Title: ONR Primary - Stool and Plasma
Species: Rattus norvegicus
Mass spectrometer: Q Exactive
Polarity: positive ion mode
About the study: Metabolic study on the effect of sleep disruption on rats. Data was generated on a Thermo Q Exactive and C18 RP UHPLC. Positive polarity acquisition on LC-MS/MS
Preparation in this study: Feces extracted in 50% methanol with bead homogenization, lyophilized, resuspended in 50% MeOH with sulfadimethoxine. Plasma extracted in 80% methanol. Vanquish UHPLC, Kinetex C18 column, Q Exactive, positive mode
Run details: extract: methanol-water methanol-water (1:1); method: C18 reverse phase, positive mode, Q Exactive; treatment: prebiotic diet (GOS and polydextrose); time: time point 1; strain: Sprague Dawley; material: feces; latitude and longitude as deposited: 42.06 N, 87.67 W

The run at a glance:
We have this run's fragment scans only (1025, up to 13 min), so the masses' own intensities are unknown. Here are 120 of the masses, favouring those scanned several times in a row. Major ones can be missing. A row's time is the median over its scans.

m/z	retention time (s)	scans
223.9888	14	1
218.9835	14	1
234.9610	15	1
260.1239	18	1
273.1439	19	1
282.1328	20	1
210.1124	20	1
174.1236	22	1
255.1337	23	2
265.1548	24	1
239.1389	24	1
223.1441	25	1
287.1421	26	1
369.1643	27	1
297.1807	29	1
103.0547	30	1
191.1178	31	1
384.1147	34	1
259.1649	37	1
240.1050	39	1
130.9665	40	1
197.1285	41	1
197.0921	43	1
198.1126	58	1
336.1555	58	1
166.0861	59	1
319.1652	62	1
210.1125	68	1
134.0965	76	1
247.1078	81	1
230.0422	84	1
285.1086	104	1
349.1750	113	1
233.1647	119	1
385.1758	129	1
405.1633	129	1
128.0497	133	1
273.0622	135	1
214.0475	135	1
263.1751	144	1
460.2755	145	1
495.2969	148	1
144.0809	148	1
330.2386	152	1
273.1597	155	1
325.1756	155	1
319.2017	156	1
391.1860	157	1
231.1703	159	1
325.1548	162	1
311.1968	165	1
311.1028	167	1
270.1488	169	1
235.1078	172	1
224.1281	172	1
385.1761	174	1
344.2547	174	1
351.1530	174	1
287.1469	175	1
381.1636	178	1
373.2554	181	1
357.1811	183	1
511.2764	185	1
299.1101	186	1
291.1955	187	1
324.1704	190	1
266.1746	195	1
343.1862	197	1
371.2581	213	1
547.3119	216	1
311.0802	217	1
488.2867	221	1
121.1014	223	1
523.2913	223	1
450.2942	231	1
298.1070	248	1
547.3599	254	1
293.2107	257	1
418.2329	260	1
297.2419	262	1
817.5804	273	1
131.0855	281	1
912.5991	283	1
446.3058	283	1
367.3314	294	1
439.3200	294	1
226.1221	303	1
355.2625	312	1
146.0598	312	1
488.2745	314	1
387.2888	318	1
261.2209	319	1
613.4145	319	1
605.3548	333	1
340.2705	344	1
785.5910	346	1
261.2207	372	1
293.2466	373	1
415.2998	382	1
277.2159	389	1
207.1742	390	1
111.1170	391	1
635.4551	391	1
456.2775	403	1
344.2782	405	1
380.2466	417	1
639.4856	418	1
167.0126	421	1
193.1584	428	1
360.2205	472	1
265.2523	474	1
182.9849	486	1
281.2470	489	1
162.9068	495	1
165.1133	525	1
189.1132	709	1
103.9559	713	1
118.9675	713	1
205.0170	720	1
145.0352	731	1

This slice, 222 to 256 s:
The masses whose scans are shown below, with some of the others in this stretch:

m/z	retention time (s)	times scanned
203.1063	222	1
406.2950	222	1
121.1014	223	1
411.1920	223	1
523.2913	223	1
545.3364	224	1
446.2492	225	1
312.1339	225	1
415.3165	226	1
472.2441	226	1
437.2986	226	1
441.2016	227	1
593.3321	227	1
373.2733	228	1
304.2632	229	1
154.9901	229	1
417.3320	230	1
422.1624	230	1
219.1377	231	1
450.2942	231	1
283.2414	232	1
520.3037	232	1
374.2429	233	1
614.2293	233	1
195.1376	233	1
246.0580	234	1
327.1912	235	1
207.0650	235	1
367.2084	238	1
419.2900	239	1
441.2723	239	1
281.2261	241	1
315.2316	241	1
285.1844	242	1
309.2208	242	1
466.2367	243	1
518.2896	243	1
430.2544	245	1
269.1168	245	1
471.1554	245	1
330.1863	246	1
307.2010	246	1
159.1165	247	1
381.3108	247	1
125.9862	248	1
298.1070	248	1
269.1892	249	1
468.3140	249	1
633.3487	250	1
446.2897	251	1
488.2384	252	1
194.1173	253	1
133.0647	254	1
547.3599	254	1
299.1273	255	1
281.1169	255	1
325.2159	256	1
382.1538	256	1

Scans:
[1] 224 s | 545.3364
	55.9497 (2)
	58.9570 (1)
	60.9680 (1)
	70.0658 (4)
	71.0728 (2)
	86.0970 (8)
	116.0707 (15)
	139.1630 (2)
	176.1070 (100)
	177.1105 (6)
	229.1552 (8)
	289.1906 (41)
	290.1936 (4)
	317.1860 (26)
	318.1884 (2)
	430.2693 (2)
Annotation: Fragments with one fitting formula: 116.0707 C5H10NO2+, 86.0970 C5H12N+.

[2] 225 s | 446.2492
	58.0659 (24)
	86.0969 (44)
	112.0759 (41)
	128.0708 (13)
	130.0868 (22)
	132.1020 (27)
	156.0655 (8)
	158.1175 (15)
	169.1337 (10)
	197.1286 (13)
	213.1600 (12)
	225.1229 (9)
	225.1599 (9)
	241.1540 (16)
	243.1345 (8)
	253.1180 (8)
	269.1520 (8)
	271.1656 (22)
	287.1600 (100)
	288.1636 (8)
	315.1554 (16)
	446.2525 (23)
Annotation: Fragments: 287.1600 C13H23N2O5+, 86.0969 C5H12N+. C20H36N3O8+; most likely C20H35N3O8 as [M+H]+. No structure assigned.

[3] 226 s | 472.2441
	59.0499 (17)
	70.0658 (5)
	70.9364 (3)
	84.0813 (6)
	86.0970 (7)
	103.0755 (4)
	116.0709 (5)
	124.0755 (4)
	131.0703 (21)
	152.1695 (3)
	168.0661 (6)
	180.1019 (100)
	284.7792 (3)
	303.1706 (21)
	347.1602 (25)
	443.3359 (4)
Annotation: Ion formula probably C25H34N3O6+. Another ion of the same compound would help confirm this.

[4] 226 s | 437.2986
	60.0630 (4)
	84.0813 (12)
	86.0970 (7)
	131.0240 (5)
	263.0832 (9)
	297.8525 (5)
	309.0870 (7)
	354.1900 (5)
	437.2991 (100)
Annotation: Ion formula probably C22H42N2NaO5+. Another ion of the same compound would help confirm this.

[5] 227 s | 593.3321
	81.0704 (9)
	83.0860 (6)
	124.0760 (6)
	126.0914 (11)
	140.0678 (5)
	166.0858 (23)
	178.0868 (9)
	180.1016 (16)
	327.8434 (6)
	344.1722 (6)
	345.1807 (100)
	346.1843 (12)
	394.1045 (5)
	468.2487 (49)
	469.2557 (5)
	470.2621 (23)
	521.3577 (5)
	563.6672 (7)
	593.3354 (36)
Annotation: Fragment formulas: 468.2487 C26H34N3O5+, 345.1807 C19H25N2O4+, 180.1016 C10H14NO2+, 178.0868 C10H12NO2+, 166.0858 C9H12NO2+, 126.0914 C7H12NO+. [M+H]+ of C33H44N4O6; best candidate, uncertain: Urobilinogen, CCC1=C(C)C(Cc2[nH]c(Cc3[nH]c(CC4NC(=O)C(C)=C4CC)c(C)c3CCC(=O)O)c(CCC(=O)O)c2C)NC1=O. Class: Tetrapyrroles and derivatives.
Candidates for C33H44N4O6 [M+H]+, with the chance of each:
- Urobilinogen, CCC1=C(C)C(Cc2[nH]c(Cc3[nH]c(CC4NC(=O)C(C)=C4CC)c(C)c3CCC(=O)O)c(CCC(=O)O)c2C)NC1=O 0.53
- something else 0.47

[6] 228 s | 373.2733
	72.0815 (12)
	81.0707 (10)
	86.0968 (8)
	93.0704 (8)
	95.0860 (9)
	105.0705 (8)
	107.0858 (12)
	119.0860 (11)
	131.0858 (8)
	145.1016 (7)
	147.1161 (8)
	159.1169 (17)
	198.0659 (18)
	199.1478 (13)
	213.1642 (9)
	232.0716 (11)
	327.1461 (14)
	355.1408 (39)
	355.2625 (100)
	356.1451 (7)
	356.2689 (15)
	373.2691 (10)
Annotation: Assigned ions: 355.2625 C24H35O2+, 199.1478 C15H19+, 159.1169 C12H15+. Tentatively cholic acid, CC(CCC(=O)O)C1CCC2C3C(O)CC4CC(O)CCC4(C)C3CC(O)C12C or a related isomer (C24H40O5, [M+H-2H2O]+). Class: Steroids and steroid derivatives.

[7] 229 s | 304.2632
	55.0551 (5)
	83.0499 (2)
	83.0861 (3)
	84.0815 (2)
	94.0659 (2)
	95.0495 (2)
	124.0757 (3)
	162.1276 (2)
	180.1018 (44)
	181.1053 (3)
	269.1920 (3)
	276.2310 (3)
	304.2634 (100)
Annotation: Ion formula probably C20H34NO+. This scan alone may not settle the call.

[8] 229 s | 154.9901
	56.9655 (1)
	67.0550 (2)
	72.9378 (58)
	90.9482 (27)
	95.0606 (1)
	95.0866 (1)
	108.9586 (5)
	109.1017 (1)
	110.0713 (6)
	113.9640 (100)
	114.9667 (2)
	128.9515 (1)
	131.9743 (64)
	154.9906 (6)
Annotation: Reads as inorganic or metal-containing ion.

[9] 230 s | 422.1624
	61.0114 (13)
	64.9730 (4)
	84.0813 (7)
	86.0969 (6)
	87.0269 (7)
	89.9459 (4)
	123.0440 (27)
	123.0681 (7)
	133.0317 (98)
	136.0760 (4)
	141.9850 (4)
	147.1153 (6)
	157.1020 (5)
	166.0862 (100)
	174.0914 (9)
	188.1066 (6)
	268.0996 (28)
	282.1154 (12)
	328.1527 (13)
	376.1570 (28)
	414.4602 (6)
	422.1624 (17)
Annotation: Mass differences fit CH2O2 to 376.1570. Formula candidates: C21H28NO6S+, score 0.57. Top candidate: [M+H]+ of C21H27NO6S. Assuming C21H28NO6S+: assigned product ions: 268.0996 C13H18NO3S+, 166.0862 C9H12NO2+, 133.0317 C5H9O2S+.

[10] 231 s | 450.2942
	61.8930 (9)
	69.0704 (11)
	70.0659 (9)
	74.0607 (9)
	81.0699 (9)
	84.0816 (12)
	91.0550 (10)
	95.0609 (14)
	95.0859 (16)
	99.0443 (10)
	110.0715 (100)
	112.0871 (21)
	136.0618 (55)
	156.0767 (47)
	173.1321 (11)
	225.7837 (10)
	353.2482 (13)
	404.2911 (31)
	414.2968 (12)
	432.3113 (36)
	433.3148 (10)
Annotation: Mass differences fit CH2O2 to 404.2911. Ion formula probably C24H40N3O5+. Class: Carboxylic acids and derivatives. This scan alone may not settle the call.

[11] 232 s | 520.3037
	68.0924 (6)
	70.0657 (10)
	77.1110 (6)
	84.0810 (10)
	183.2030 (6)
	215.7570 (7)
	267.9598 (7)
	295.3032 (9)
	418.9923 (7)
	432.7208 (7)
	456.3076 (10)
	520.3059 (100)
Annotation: Ion formula probably C27H47NNaO5S+. This scan alone may not settle the call.

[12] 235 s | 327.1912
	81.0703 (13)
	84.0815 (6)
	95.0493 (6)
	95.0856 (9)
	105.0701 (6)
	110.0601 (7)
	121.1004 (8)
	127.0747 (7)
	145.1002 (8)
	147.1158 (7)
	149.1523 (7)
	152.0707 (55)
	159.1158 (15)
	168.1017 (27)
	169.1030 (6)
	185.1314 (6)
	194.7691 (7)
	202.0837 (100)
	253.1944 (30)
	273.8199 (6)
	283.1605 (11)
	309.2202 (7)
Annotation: Fragments with one fitting formula: 152.0707 C8H10NO2+, 110.0601 C6H8NO+, 105.0701 C8H9+, 95.0856 C7H11+, 81.0703 C6H9+.

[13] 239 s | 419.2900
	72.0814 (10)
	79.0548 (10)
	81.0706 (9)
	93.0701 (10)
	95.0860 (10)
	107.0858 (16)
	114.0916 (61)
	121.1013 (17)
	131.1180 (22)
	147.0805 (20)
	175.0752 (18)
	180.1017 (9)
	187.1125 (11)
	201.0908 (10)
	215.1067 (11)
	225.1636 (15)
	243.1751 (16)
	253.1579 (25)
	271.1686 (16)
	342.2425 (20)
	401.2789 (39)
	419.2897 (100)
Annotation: Fragment formulas: 131.1180 C6H15N2O+, 114.0916 C6H12NO+. C24H39N2O4+; most likely C24H38N2O4 as [M+H]+. No structure assigned.

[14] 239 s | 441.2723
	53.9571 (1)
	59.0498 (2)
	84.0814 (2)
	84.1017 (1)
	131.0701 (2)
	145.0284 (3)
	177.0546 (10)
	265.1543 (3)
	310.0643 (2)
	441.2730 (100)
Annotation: Comes out with scan 13, and the two masses fit one molecule, C24H38N2O4, as [M+H]+ there and [M+Na]+ here. That would make the ion C24H38N2NaO4+.
Candidates for C24H38N2O4 [M+Na]+, with the chance of each:
- CCCCCCCCCC(=O)NCCCCNC(=O)C=Cc1ccc(O)c(OC)c1 (in silico) 0.12
- something else 0.88

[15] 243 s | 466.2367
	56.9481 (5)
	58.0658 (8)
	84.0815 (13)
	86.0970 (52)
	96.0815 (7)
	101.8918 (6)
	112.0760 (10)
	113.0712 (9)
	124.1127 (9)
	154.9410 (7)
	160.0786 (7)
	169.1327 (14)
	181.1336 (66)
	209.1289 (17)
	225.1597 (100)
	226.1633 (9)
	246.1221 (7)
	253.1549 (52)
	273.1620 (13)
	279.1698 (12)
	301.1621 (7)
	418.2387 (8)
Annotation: Fragments with one fitting formula: 124.1127 C8H14N+, 113.0712 C5H9N2O+, 112.0760 C6H10NO+, 86.0970 C5H12N+, 84.0815 C5H10N+. Formula candidates: C23H36N3O5S+, score 0.24.

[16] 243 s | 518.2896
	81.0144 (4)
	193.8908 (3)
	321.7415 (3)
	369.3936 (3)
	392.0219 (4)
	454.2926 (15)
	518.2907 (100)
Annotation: Ion formula probably C27H45NNaO5S+. This scan alone may not settle the call.

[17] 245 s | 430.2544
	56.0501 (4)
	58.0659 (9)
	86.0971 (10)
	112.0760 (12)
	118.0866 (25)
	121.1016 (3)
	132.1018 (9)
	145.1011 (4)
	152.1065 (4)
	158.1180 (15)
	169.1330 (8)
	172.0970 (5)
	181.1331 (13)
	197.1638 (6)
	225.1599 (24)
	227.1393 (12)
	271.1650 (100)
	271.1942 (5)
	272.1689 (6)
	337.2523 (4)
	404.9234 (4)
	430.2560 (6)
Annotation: Fragments with one fitting formula: 158.1180 C8H16NO2+, 132.1018 C6H14NO2+, 118.0866 C5H12NO2+, 112.0760 C6H10NO+, 86.0971 C5H12N+. Formula candidates: C20H36N3O7+, score 0.39.

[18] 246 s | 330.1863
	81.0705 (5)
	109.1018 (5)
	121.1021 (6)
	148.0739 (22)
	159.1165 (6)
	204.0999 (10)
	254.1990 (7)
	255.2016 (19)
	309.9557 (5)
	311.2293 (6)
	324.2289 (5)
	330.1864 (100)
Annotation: Fragments with one fitting formula: 159.1165 C12H15+, 109.1018 C8H13+, 81.0705 C6H9+.

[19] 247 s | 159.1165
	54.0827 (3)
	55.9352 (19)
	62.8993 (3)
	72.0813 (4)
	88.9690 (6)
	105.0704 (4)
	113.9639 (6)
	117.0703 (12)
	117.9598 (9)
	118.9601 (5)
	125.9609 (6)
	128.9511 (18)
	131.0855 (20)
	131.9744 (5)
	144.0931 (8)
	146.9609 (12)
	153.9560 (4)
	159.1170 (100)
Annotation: Mass differences fit C2H4 to 131.0855, C3H6 to 117.0703. The ion is C12H15+. This scan alone may not settle the call.

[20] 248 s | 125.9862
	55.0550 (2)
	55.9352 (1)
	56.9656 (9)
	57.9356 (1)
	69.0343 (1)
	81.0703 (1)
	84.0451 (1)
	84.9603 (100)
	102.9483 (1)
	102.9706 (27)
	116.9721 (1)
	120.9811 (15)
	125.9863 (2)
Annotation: Probably not a sample metabolite as such: calcium adduct ion, CaC3H4NO2+.

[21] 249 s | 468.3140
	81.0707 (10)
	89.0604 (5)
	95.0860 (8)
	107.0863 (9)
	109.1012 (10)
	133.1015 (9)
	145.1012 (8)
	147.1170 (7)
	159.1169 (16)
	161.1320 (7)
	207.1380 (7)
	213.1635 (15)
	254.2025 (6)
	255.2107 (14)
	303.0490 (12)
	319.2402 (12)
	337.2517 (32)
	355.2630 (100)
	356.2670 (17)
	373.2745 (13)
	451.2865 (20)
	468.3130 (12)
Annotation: Peaks explained: 373.2745 C24H37O3+, 355.2630 C24H35O2+, 255.2107 C19H27+, 213.1635 C16H21+, 159.1169 C12H15+, 109.1012 C8H13+. C26H46NO4S+; most likely C26H42O4S as [M+NH4]+. No structure assigned. Class: Steroids and steroid derivatives.

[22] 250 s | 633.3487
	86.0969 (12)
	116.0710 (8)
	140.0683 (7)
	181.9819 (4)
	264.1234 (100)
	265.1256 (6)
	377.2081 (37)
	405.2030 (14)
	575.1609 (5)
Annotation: Fragments with one fitting formula: 116.0710 C5H10NO2+, 86.0969 C5H12N+.

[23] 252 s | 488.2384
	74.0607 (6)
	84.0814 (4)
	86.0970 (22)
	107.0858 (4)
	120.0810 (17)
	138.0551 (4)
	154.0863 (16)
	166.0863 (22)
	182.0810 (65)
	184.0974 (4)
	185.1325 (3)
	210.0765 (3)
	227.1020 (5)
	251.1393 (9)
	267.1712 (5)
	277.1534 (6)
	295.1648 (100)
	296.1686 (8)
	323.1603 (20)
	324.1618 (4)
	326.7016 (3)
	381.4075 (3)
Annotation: Fragments with one fitting formula: 154.0863 C8H12NO2+, 120.0810 C8H10N+, 86.0970 C5H12N+, 74.0607 C3H8NO+. Formula candidates: C25H34N3O7+, score 0.44.

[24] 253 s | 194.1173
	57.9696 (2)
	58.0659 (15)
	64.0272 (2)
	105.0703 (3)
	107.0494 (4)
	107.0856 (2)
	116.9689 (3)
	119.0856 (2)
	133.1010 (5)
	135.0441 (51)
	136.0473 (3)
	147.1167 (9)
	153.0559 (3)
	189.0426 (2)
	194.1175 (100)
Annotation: Mass differences fit C3H9N to 135.0441. Peaks explained: 135.0441 C8H7O2+, 133.1010 C10H13+, 58.0659 C3H8N+. [M]+ of C11H16NO2; best candidate, uncertain: (4-carboxyphenyl)methyl-trimethylazanium, C[N+](C)(C)Cc1ccc(C(=O)O)cc1.
Candidates for C11H16NO2 [M]+, with the chance of each:
- (4-carboxyphenyl)methyl-trimethylazanium, C[N+](C)(C)Cc1ccc(C(=O)O)cc1 0.55
- (3-carboxyphenyl)methyl-trimethylazanium, C[N+](C)(C)Cc1cccc(C(=O)O)c1 0.06
- something else 0.39

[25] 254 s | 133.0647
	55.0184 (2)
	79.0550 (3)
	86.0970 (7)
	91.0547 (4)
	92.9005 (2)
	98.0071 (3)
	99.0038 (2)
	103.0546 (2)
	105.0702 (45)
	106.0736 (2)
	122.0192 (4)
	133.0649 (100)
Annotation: Mass differences fit CO to 105.0702. Fragments with one fitting formula: 105.0702 C8H9+, 103.0546 C8H7+, 91.0547 C7H7+, 86.0970 C5H12N+, 79.0550 C6H7+.

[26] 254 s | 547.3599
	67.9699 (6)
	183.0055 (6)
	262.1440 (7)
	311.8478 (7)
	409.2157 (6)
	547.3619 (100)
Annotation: Ion formula probably C30H52NaO7+. This scan alone may not settle the call.

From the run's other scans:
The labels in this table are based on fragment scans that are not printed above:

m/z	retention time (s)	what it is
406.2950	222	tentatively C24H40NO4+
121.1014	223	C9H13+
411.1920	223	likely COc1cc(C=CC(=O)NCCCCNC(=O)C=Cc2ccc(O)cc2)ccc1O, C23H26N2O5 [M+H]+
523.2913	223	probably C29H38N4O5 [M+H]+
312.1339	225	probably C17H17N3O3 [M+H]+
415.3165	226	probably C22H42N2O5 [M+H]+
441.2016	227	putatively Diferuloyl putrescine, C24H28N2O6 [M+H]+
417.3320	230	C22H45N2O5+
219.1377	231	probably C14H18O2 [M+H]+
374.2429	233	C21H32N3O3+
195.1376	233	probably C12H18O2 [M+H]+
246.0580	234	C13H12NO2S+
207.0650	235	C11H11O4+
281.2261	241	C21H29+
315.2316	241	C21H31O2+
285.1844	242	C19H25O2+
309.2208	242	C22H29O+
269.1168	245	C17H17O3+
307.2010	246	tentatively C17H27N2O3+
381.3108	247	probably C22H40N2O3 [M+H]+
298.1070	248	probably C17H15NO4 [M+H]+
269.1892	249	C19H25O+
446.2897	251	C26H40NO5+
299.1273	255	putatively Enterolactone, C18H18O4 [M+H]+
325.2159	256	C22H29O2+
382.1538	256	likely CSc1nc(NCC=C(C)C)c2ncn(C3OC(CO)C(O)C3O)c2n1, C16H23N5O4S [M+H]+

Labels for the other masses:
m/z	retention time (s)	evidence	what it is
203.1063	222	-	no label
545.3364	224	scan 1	no label
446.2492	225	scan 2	probably C20H35N3O8 [M+H]+
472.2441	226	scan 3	tentatively C25H34N3O6+
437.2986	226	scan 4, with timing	probably [M+Na]+ of the molecule that gives 415.3165 (C22H42N2O5)
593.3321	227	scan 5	tentatively Urobilinogen, C33H44N4O6 [M+H]+
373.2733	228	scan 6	tentatively cholic acid or an isomer, C24H40O5 [M+H-2H2O]+
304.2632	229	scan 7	tentatively C20H34NO+
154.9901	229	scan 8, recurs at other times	probably an inorganic or metal-containing ion (perhaps background, or a peak's tail)
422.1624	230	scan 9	no label
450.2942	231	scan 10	tentatively C24H40N3O5+
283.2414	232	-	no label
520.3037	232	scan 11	tentatively C27H47NNaO5S+
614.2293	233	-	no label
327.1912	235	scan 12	no label
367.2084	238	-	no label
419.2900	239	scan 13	probably C24H38N2O4 [M+H]+
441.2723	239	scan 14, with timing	probably [M+Na]+ of the molecule that gives 419.2900 (C24H38N2O4)
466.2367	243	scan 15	no label
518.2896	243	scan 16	tentatively C27H45NNaO5S+
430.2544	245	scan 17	no label
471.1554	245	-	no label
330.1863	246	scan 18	no label
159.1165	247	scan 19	probably C12H15+
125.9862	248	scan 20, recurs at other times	probably a calcium adduct ion (perhaps background, or a peak's tail)
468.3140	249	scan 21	probably C26H42O4S [M+NH4]+
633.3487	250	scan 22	no label
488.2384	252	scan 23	no label
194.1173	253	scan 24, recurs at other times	tentatively (4-carboxyphenyl)methyl-trimethylazanium, C11H16NO2 [M]+, usually a lab contaminant (perhaps background, or a peak's tail)
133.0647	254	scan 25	no label
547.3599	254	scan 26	tentatively C30H52NaO7+
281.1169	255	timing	probably [M+H-H2O]+ of the molecule that gives 299.1273 (putatively Enterolactone)

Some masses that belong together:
- At 226 s, 2 masses probably come from one molecule, C22H42N2O5: 415.3165 [M+H]+ and 437.2986 [M+Na]+.
- At 239 s, 2 masses probably come from one molecule, C24H38N2O4: 419.2900 [M+H]+ and 441.2723 [M+Na]+.
- At 255 s, 2 masses probably come from one molecule, putatively Enterolactone (C18H18O4): 299.1273 [M+H]+ and 281.1169 [M+H-H2O]+.